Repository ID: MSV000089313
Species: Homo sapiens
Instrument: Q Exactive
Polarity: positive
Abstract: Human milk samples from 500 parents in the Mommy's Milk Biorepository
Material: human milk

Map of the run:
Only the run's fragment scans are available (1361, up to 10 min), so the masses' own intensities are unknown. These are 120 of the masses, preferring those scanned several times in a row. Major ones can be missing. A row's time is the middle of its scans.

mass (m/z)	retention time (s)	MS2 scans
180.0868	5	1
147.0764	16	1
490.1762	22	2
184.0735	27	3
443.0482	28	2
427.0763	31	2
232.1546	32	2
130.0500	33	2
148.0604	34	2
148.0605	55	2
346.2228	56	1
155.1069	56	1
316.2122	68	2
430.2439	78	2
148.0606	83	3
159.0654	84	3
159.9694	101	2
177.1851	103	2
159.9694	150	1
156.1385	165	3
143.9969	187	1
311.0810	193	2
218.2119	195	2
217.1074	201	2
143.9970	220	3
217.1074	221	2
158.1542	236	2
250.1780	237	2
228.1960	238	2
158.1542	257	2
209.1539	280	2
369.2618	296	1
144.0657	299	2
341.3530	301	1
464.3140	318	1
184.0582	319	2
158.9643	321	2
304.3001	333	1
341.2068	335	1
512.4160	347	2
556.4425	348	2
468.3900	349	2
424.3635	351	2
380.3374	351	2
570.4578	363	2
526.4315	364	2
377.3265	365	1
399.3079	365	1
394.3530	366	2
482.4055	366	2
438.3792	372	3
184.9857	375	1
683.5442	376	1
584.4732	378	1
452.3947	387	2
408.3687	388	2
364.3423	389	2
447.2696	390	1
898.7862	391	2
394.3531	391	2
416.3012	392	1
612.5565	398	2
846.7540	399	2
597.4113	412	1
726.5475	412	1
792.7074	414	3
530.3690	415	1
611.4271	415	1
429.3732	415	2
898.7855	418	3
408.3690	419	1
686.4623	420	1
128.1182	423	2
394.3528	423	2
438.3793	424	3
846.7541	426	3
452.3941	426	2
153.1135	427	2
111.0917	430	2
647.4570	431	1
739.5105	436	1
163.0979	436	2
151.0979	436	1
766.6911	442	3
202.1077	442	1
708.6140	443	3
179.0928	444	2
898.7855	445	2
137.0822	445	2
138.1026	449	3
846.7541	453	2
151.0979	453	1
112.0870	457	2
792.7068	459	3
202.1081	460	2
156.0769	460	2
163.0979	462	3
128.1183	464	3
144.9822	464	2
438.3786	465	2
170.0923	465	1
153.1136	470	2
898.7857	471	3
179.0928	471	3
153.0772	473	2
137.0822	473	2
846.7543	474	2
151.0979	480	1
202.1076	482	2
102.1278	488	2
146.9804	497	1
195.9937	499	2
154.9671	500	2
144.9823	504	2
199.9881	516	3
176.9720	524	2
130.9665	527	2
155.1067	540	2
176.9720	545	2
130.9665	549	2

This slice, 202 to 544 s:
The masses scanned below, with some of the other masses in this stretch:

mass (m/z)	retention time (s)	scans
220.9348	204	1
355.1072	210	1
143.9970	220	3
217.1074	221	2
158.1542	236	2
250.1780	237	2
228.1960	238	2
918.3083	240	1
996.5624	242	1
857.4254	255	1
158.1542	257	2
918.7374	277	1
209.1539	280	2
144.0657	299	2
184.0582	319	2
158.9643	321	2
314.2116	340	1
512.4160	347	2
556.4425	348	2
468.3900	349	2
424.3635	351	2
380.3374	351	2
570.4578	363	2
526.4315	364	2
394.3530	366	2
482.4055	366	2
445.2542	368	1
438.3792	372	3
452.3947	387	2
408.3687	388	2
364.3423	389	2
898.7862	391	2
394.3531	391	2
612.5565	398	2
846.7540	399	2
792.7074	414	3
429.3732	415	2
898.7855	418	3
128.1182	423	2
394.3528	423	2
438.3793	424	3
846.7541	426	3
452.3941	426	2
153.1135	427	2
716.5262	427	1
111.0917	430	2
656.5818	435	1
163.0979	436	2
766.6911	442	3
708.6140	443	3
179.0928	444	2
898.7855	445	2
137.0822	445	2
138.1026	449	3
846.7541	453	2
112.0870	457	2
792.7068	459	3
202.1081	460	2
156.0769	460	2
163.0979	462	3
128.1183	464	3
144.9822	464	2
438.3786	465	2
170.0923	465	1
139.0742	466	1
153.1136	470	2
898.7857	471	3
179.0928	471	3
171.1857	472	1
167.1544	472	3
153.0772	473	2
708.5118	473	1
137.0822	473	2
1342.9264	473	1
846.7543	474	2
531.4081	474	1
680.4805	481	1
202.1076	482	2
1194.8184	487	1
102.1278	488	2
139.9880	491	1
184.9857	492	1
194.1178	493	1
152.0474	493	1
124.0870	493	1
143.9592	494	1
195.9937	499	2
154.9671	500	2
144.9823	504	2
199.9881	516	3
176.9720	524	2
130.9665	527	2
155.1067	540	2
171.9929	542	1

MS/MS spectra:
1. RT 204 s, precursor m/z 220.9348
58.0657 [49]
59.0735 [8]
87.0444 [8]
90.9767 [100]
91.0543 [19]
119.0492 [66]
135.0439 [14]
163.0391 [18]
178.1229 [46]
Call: No confident formula. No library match.

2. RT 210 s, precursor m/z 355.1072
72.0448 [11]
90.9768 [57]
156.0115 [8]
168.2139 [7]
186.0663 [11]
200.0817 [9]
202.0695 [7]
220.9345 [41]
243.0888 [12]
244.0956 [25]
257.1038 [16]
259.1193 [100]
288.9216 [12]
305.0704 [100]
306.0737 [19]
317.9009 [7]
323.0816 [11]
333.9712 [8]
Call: Likely formula C14H18N4O5S ([M+H]+, ion C14H19N4O5S+). This scan alone may not settle the call. (p = 0.90).
Peaks: 72.0448 = C3H6NO+ | 156.0115 = C6H6NO2S+ | 186.0663 = C10H8N3O+ | 200.0817 = C11H10N3O+ | 244.0956 = C12H12N4O2+• | 257.1038 = C13H13N4O2+ | 259.1193 = C13H15N4O2+ loss of CH4O3S | 305.0704 = C13H13N4O3S+ | 323.0816 = C13H15N4O4S+ loss of CH4O

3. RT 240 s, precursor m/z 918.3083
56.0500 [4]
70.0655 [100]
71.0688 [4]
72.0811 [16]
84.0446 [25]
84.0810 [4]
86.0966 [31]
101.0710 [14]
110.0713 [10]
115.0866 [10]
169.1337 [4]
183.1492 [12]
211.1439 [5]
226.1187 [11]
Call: Small ions: 115.0866 C5H11N2O+, 110.0713 C5H8N3+, 101.0710 C4H9N2O+, 86.0966 C5H12N+, 84.0446 C4H6NO+, 72.0811 C4H10N+, 70.0655 C4H8N+. Commonly read as 86.0966 (leucine or isoleucine immonium), 84.0446 (glutamate or glutamine fragment), 70.0655 (proline immonium), though other structures fit. No confident formula. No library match.

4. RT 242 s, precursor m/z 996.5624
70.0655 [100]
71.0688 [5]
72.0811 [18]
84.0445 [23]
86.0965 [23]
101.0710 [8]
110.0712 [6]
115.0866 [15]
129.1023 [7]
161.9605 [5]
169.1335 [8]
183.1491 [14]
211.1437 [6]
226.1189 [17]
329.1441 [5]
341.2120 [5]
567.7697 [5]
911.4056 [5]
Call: Small ions: 169.1335 C9H17N2O+, 129.1023 C6H13N2O+, 115.0866 C5H11N2O+, 110.0712 C5H8N3+, 101.0710 C4H9N2O+, 86.0965 C5H12N+, 84.0445 C4H6NO+, 72.0811 C4H10N+, 70.0655 C4H8N+. Commonly read as 86.0965 (leucine or isoleucine immonium), 84.0445 (glutamate or glutamine fragment), 70.0655 (proline immonium), though other structures fit. No confident formula. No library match.

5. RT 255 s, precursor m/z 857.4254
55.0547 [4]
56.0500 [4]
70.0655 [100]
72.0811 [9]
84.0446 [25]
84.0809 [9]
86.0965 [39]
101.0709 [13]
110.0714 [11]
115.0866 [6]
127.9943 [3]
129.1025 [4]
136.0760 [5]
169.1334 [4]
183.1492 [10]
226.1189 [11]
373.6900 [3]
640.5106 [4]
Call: Small ions: 115.0866 C5H11N2O+, 110.0714 C5H8N3+, 101.0709 C4H9N2O+, 86.0965 C5H12N+, 84.0809 C5H10N+, 84.0446 C4H6NO+, 72.0811 C4H10N+, 70.0655 C4H8N+. Commonly read as 86.0965 (leucine or isoleucine immonium), 84.0446 (glutamate or glutamine fragment), 70.0655 (proline immonium), though other structures fit. No confident formula. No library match.

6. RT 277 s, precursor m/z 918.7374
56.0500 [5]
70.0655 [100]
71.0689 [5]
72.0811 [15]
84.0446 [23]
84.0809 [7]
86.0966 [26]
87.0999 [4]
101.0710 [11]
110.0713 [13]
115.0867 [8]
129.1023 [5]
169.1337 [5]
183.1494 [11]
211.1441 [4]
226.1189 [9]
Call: Small ions: 169.1337 C9H17N2O+, 115.0867 C5H11N2O+, 110.0713 C5H8N3+, 101.0710 C4H9N2O+, 86.0966 C5H12N+, 84.0809 C5H10N+, 84.0446 C4H6NO+, 72.0811 C4H10N+, 70.0655 C4H8N+. Commonly read as 86.0966 (leucine or isoleucine immonium), 84.0446 (glutamate or glutamine fragment), 70.0655 (proline immonium), though other structures fit. No confident formula. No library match.

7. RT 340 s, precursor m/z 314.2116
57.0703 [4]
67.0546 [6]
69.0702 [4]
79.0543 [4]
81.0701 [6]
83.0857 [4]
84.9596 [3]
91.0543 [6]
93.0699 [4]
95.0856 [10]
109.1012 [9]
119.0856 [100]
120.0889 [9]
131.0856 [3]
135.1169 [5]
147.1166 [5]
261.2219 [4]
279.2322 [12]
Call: Likely formula C20H24O2 ([M+NH4]+, ion C20H28NO2+). (p = 0.74). Likely class: Benzene and substituted derivatives.
Peaks: 57.0703 = C4H9+ | 67.0546 = C5H7+ | 69.0702 = C5H9+ | 79.0543 = C6H7+ | 81.0701 = C6H9+ | 83.0857 = C6H11+ | 91.0543 = C7H7+ | 93.0699 = C7H9+ | 95.0856 = C7H11+ | 109.1012 = C8H13+ | 119.0856 = C9H11+ | 135.1169 = C10H15+ | 147.1166 = C11H15+

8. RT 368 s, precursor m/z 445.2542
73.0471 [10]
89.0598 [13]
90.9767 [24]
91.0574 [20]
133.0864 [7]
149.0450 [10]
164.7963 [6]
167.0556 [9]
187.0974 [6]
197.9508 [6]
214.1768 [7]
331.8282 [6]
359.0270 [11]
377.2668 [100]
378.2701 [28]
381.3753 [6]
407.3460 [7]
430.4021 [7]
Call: Small ions: 149.0450 C5H9O5+, 133.0864 C6H13O3+, 89.0598 C4H9O2+. No confident formula. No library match.

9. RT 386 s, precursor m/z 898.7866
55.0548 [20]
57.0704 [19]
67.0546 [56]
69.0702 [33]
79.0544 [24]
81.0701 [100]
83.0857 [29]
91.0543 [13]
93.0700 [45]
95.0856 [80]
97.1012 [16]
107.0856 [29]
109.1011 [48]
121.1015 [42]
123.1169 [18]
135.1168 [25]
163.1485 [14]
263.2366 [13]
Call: Likely formula C57H100O6 ([M+NH4]+, ion C57H104NO6+). (p = 0.89). Likely class: Glycerolipids.
Peaks: 55.0548 = C4H7+ | 57.0704 = C4H9+ | 67.0546 = C5H7+ | 69.0702 = C5H9+ | 79.0544 = C6H7+ | 81.0701 = C6H9+ | 83.0857 = C6H11+ | 91.0543 = C7H7+ | 93.0700 = C7H9+ | 95.0856 = C7H11+ | 97.1012 = C7H13+ | 107.0856 = C8H11+ | 109.1011 = C8H13+ | 121.1015 = C9H13+ | 123.1169 = C9H15+ | 135.1168 = C10H15+ | 163.1485 = C12H19+ | 263.2366 = C18H31O+

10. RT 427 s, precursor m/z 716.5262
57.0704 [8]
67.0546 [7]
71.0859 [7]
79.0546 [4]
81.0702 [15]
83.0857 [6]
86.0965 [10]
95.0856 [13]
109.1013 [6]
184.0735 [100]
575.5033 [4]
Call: Probably PE 34:2, C39H74NO8P, as [M+H]+. (p = 0.88).
Peaks: 57.0704 = C4H9+ | 67.0546 = C5H7+ | 71.0859 = C5H11+ | 81.0702 = C6H9+ | 83.0857 = C6H11+ | 86.0965 = C5H12N+ | 95.0856 = C7H11+ | 109.1013 = C8H13+ | 184.0735 = C5H15NO4P+ | 575.5033 = C37H67O4+

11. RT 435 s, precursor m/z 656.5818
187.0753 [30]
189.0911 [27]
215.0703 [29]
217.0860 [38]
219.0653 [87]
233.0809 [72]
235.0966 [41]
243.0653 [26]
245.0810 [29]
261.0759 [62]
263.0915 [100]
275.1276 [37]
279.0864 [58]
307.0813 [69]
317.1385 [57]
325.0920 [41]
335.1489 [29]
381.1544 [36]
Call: The ion is C39H78NO6+.

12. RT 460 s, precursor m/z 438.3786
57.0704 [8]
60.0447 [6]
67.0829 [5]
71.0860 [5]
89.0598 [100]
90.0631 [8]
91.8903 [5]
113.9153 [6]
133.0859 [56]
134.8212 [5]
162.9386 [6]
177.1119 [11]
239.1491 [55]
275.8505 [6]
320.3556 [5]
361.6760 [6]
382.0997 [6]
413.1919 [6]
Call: Likely formula C23H48O6 ([M+NH4]+, ion C23H52NO6+). (p = 0.87). Likely class: Organooxygen compounds.
Peaks: 57.0704 = C4H9+ | 71.0860 = C5H11+ | 239.1491 = C10H23O6+
Structure candidates for C23H48O6 [M+NH4]+, most likely first: 2-[2-[2-[2-(2-tridecoxyethoxy)ethoxy]ethoxy]ethoxy]ethanol, CCCCCCCCCCCCCOCCOCCOCCOCCOCCO 13% | CCCCCCCCCCCC(C)OCCOCCOCCOCCOCCO (in silico) 8% | CCCCCCCC(CCCCC)OCCOCCOCCOCCOCCO 3% | none of these 76%

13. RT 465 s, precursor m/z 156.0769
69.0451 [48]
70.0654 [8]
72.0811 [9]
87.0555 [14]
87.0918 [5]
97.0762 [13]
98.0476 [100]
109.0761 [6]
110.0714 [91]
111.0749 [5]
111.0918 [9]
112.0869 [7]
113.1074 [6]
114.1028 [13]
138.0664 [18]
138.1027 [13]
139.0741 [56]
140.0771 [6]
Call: [M+H]+ of C6H9N3O2, probably histidine, NC(Cc1c[nH]cn1)C(=O)O. (p = 0.76).
Peaks: 69.0451 = C3H5N2+ loss of C3H5NO2 | 70.0654 = C4H8N+ loss of C2H2N2O2 | 72.0811 = C4H10N+ loss of C2N2O2 | 87.0555 = C3H7N2O+ loss of C3H3NO | 97.0762 = C5H9N2+ loss of CHNO2 | 110.0714 = C5H8N3+ histidine immonium | 112.0869 = C5H10N3+ loss of CO2 | 138.0664 = C6H8N3O+ loss of H2O | 139.0741 = C6H9N3O+•
Structure candidates for C6H9N3O2 [M+H]+, most likely first: histidine, NC(Cc1c[nH]cn1)C(=O)O 76% | none of these 24%

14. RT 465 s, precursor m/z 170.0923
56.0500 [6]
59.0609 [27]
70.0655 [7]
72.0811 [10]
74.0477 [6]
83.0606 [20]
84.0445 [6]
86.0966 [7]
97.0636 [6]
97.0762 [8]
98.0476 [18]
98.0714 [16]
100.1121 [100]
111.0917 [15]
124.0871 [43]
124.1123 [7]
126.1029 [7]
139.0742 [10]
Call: Likely formula C7H11N3O2 ([M+H]+, ion C7H12N3O2+). (p = 0.79).
Peaks: 56.0500 = C3H6N+ | 59.0609 = C2H7N2+ | 70.0655 = C4H8N+ | 72.0811 = C4H10N+ loss of C3H2N2O2 | 83.0606 = C4H7N2+ loss of C3H5NO2 | 84.0445 = C4H6NO+ loss of C3H6N2O | 86.0966 = C5H12N+ loss of C2N2O2 | 97.0762 = C5H9N2+ loss of C2H3NO2 | 98.0714 = C4H8N3+ loss of C3H4O2 | 111.0917 = C6H11N2+ loss of CHNO2 | 124.0871 = C6H10N3+ loss of CH2O2 | 126.1029 = C6H12N3+ loss of CO2

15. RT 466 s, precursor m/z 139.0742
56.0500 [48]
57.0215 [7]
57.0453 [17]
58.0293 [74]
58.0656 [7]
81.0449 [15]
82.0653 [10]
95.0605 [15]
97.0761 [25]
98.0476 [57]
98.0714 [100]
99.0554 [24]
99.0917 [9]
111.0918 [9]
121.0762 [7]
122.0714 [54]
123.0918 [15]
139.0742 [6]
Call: Small ions: 122.0714 C6H8N3+, 99.0554 C4H7N2O+, 98.0714 C4H8N3+, 97.0761 C5H9N2+, 95.0605 C5H7N2+, 82.0653 C5H8N+, 81.0449 C4H5N2+, 58.0656 C3H8N+. No confident formula. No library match.

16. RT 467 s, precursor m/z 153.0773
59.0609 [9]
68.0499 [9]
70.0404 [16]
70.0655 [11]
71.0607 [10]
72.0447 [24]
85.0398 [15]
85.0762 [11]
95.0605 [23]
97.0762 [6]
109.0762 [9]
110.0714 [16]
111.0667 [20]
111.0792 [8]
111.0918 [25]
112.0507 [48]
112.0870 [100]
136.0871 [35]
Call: Tentative composition C6H9N4O+. (p = 0.85).
Peaks: 59.0609 = C2H7N2+ loss of C4H2N2O | 68.0499 = C4H6N+ loss of C2H3N3O | 70.0655 = C4H8N+ loss of C2HN3O | 71.0607 = C3H7N2+ loss of C3H2N2O | 72.0447 = C3H6NO+ loss of C3H3N3 | 85.0398 = C3H5N2O+ loss of C3H4N2 | 85.0762 = C4H9N2+ loss of C2N2O | 95.0605 = C5H7N2+ loss of CH2N2O | 97.0762 = C5H9N2+ loss of CN2O | 110.0714 = C5H8N3+ loss of HNCO | 111.0667 = C4H7N4+ loss of C2H2O | 112.0507 = C4H6N3O+ loss of C2H3N

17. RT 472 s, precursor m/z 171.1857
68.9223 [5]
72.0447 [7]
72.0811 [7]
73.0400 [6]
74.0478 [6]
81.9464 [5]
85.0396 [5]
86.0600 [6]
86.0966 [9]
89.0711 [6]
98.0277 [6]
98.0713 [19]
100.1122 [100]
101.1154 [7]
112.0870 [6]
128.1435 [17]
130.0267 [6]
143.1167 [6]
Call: Likely formula C10H22N2 ([M+H]+, ion C10H23N2+). (p = 0.84).
Peaks: 72.0811 = C4H10N+ loss of C6H13N | 86.0966 = C5H12N+ loss of C5H11N | 100.1122 = C6H14N+ loss of C4H9N | 128.1435 = C8H18N+ loss of C2H5N

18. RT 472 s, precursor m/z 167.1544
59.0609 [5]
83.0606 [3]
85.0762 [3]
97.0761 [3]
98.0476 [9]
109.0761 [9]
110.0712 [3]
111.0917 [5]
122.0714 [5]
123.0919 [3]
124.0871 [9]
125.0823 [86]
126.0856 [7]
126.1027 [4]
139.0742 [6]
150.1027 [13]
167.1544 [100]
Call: Tentative composition C10H19N2+. Another ion of the same compound would help confirm this.

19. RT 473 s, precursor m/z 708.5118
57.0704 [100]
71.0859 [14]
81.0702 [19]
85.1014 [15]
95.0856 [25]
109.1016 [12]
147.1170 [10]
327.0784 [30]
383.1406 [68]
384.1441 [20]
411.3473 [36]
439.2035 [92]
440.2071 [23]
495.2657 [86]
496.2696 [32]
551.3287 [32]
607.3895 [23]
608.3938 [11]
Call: Small ions: 147.1170 C11H15+, 109.1016 C8H13+, 95.0856 C7H11+, 85.1014 C6H13+, 81.0702 C6H9+, 71.0859 C5H11+, 57.0704 C4H9+. No confident formula. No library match.

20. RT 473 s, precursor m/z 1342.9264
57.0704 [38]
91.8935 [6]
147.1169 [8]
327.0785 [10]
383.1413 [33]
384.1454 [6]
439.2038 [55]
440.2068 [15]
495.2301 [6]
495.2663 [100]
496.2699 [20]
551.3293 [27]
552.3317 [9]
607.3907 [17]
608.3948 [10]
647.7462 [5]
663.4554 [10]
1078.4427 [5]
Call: [2M+NH4]+ of C42H63O4P, probably Tris(2,4-di-tert-butylphenyl)phosphate, CC(C)(C)c1ccc(OP(=O)(Oc2ccc(C(C)(C)C)cc2C(C)(C)C)Oc2ccc(C(C)(C)C)cc2C(C)(C)C)c(C(C)(C)C)c1. (p = 0.77). Likely class: Organic phosphoric acids and derivatives. Another ion of the same compound would help confirm this.
Peaks: 57.0704 = C4H9+ (piece *C(C)(C)C) | 147.1169 = C11H15+ | 327.0785 = C18H16O4P+ | 383.1413 = C22H24O4P+ | 439.2038 = C26H32O4P+ | 495.2301 = C29H36O5P+ | 495.2663 = C30H40O4P+

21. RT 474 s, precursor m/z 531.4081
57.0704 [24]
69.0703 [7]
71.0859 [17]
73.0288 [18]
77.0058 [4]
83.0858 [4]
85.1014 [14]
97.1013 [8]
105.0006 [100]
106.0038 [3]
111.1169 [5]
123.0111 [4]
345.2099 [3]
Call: Likely CCCCCCCCCCCCOC(=O)CCSCCC(=O)OCCCCCCC(O)CCCCC or a close isomer (C30H58O5S, [M+H]+). (p = 0.87).
Peaks: 57.0704 = C4H9+ | 69.0703 = C5H9+ | 71.0859 = C5H11+ | 73.0288 = C3H5O2+ | 77.0058 = C2H5OS+ | 85.1014 = C6H13+ | 97.1013 = C7H13+ | 105.0006 = C3H5O2S+ | 111.1169 = C8H15+

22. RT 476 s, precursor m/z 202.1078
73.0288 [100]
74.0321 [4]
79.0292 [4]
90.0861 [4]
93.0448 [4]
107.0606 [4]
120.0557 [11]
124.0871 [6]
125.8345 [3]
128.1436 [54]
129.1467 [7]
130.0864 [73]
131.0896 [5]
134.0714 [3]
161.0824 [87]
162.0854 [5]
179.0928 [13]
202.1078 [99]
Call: The ion is C9H16NO4+. This scan alone may not settle the call. (p = 0.98).
Peaks: 73.0288 = C3H5O2+ | 130.0864 = C6H12NO2+ loss of C3H4O2 | 202.1078 = C9H16NO4+ (precursor)

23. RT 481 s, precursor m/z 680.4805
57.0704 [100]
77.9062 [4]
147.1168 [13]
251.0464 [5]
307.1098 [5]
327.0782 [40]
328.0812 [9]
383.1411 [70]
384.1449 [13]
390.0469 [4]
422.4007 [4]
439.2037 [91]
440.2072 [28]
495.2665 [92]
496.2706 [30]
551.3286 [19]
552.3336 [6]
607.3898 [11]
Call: Likely formula C42H63O4P ([M+NH4]+, ion C42H67NO4P+). (p = 0.95). Likely class: Organic phosphoric acids and derivatives.
Peaks: 57.0704 = C4H9+ | 147.1168 = C11H15+ | 251.0464 = C12H12O4P+ | 307.1098 = C16H20O4P+ | 327.0782 = C18H16O4P+ | 383.1411 = C22H24O4P+ | 439.2037 = C26H32O4P+ | 495.2665 = C30H40O4P+ | 551.3286 = C34H48O4P+ | 607.3898 = C38H56O4P+ loss of C4H11N

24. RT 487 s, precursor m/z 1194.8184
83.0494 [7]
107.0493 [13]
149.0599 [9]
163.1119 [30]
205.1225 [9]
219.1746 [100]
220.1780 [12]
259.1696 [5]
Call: Tentatively Antioxidant 1010, CC(C)(C)c1cc(CCC(=O)OCC(COC(=O)CCc2cc(C(C)(C)C)c(O)c(C(C)(C)C)c2)(COC(=O)CCc2cc(C(C)(C)C)c(O)c(C(C)(C)C)c2)COC(=O)CCc2cc(C(C)(C)C)c(O)c(C(C)(C)C)c2)cc(C(C)(C)C)c1O or a related isomer (C73H108O12, [M+NH4]+). (p = 0.68).
Peaks: 83.0494 = C5H7O+ | 107.0493 = C7H7O+ | 149.0599 = C9H9O2+ | 163.1119 = C11H15O+ | 205.1225 = C13H17O2+ | 219.1746 = C15H23O+ | 259.1696 = C17H23O2+
Structure candidates for C73H108O12 [M+NH4]+, most likely first: Antioxidant 1010, CC(C)(C)c1cc(CCC(=O)OCC(COC(=O)CCc2cc(C(C)(C)C)c(O)c(C(C)(C)C)c2)(COC(=O)CCc2cc(C(C)(C)C)c(O)c(C(C)(C)C)c2)COC(=O)CCc2cc(C(C)(C)C)c(O)c(C(C)(C)C)c2)cc(C(C)(C)C)c1O 46% | none of these 54%

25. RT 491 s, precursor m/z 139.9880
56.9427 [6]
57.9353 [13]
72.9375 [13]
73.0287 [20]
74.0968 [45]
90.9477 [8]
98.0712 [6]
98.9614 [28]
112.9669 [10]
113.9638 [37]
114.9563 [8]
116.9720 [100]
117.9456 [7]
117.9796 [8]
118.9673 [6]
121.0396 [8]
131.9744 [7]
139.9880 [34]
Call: Likely inorganic or metal-containing ion. (p = 0.80)

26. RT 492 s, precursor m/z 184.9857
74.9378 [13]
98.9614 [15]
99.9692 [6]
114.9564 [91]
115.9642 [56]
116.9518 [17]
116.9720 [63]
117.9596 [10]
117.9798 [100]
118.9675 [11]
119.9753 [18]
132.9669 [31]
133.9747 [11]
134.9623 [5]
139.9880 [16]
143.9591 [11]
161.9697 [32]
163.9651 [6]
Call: Likely inorganic or metal-containing ion. (p = 0.80)

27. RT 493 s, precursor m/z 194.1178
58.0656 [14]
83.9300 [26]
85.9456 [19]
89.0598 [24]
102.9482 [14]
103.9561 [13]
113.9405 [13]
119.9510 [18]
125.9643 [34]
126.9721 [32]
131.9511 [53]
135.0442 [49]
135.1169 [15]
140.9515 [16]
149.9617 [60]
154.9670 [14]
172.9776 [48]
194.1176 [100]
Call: Tentative composition C11H16NO2+. This scan alone may not settle the call. Much of the strong signal is not assigned to this ion.

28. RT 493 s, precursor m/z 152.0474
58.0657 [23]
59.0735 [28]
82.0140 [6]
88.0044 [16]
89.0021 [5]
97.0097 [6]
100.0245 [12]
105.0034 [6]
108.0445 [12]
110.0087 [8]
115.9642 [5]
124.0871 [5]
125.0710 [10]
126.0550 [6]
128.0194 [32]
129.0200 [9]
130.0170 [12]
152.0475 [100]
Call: Tentative composition C6H11KNO+. Another ion of the same compound would help confirm this.

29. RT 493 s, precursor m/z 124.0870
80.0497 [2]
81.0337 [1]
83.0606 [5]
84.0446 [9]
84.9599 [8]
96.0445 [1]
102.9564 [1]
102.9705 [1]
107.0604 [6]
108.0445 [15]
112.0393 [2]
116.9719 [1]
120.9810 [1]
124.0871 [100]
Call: The ion is C6H10N3+.

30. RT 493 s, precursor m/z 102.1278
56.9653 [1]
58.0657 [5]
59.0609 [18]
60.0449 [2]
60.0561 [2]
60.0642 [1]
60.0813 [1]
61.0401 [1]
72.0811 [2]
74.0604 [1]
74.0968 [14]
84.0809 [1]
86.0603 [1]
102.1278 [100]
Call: The ion is C6H16N+.

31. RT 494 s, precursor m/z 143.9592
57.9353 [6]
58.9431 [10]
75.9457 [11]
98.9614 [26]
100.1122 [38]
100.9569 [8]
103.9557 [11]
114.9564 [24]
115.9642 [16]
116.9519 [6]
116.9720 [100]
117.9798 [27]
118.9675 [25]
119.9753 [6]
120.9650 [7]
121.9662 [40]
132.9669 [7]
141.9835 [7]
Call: Likely inorganic or metal-containing ion. (p = 0.80)

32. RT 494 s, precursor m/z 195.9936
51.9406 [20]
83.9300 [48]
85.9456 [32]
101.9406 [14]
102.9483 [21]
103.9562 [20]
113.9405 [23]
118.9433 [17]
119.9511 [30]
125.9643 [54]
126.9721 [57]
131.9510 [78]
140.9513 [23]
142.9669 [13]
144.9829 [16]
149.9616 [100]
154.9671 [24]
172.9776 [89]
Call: Likely inorganic or metal-containing ion. (p = 0.80)

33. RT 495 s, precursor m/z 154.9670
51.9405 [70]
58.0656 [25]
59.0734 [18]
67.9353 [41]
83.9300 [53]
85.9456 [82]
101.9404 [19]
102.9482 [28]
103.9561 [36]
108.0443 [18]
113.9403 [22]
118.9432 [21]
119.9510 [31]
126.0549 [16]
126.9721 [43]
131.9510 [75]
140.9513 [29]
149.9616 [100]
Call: Likely inorganic or metal-containing ion. (p = 0.80)

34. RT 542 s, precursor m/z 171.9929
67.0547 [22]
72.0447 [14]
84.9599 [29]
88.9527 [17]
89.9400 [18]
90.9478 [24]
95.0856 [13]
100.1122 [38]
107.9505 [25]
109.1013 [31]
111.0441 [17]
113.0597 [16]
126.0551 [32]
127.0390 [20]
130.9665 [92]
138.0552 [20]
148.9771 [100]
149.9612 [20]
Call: Probably not a sample metabolite as such: iron adduct ion, FeC4H8N2O2+. (p = 0.85)

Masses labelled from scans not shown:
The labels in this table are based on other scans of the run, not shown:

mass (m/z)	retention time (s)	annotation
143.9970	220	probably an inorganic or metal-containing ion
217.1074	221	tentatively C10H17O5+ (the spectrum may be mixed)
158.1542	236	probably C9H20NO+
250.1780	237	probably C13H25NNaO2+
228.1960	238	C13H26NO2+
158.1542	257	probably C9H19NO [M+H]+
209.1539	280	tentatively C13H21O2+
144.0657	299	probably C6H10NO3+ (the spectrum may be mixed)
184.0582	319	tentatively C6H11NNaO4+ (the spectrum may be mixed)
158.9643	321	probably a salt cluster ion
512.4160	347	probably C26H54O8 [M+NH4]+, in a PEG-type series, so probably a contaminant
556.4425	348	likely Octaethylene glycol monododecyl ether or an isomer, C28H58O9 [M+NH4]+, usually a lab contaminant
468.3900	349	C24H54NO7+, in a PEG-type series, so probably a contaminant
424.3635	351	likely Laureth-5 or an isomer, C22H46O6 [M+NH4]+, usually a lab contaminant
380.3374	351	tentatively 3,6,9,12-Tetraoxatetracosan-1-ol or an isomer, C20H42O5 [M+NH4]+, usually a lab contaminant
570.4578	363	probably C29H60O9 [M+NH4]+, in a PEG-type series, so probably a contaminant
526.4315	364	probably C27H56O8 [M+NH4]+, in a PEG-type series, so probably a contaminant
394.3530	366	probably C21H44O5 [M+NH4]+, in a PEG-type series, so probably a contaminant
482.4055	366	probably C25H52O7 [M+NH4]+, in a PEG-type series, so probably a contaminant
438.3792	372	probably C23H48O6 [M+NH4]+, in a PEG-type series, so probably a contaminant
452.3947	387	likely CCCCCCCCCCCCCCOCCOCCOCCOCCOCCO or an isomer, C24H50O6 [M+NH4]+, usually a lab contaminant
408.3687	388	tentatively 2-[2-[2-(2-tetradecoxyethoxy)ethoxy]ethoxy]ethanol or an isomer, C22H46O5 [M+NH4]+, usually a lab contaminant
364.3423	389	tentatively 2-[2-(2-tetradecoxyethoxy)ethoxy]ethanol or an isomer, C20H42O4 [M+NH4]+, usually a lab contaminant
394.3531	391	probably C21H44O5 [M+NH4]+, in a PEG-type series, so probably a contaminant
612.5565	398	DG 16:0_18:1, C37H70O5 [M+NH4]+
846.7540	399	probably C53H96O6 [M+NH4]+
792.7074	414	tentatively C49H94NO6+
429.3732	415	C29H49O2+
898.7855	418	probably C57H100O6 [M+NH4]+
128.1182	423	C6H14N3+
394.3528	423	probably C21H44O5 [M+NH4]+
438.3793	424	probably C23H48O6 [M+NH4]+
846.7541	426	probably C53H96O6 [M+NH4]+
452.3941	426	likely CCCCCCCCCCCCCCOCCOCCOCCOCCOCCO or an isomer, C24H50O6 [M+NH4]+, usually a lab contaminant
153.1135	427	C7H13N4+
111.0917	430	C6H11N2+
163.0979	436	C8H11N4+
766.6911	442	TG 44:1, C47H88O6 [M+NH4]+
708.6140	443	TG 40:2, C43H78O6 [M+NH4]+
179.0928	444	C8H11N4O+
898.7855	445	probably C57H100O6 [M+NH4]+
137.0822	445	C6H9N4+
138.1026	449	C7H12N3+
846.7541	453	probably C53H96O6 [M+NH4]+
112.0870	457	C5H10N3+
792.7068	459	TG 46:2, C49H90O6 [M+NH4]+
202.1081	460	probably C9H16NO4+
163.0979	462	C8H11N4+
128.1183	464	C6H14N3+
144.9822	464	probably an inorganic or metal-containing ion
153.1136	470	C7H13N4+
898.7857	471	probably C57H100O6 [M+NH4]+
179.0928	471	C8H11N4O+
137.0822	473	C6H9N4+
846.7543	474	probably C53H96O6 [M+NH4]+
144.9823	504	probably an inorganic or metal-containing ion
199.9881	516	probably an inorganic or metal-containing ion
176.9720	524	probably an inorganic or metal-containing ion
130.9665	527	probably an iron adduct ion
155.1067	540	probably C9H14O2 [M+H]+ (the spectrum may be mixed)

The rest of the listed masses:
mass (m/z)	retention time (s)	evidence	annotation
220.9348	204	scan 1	not assigned
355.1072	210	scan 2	probably C14H18N4O5S [M+H]+
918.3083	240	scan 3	not assigned
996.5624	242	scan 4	not assigned
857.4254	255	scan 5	not assigned
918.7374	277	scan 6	not assigned
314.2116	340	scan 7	probably C20H24O2 [M+NH4]+
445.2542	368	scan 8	not assigned
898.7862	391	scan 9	probably C57H100O6 [M+NH4]+
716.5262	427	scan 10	likely PE 34:2, C39H74NO8P [M+H]+
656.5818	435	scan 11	probably C39H78NO6+
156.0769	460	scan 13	likely histidine, C6H9N3O2 [M+H]+
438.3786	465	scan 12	probably C23H48O6 [M+NH4]+
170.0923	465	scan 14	probably C7H11N3O2 [M+H]+
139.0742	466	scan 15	not assigned
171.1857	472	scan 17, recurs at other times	probably C10H22N2 [M+H]+ (perhaps background, or a peak's tail)
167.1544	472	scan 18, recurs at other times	tentatively C10H19N2+ (perhaps background, or a peak's tail)
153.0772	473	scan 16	tentatively C6H9N4O+
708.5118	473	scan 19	not assigned
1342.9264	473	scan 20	likely Tris(2,4-di-tert-butylphenyl)phosphate, C42H63O4P [2M+NH4]+, usually a lab contaminant
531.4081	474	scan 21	likely CCCCCCCCCCCCOC(=O)CCSCCC(=O)OCCCCCCC(O)CCCCC or an isomer, C30H58O5S [M+H]+, usually a lab contaminant
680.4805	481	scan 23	probably C42H63O4P [M+NH4]+
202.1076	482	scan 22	probably C9H16NO4+
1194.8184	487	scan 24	tentatively Antioxidant 1010 or an isomer, C73H108O12 [M+NH4]+, usually a lab contaminant
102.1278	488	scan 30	probably C6H16N+
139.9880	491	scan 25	probably an inorganic or metal-containing ion
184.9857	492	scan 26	probably an inorganic or metal-containing ion
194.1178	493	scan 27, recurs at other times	tentatively C11H16NO2+ (the spectrum may be mixed) (perhaps background, or a peak's tail)
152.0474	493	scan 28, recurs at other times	tentatively C6H11KNO+ (perhaps background, or a peak's tail)
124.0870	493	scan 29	probably C6H10N3+
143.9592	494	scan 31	probably an inorganic or metal-containing ion
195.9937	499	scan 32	probably an inorganic or metal-containing ion
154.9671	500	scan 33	probably an inorganic or metal-containing ion
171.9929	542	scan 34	probably an iron adduct ion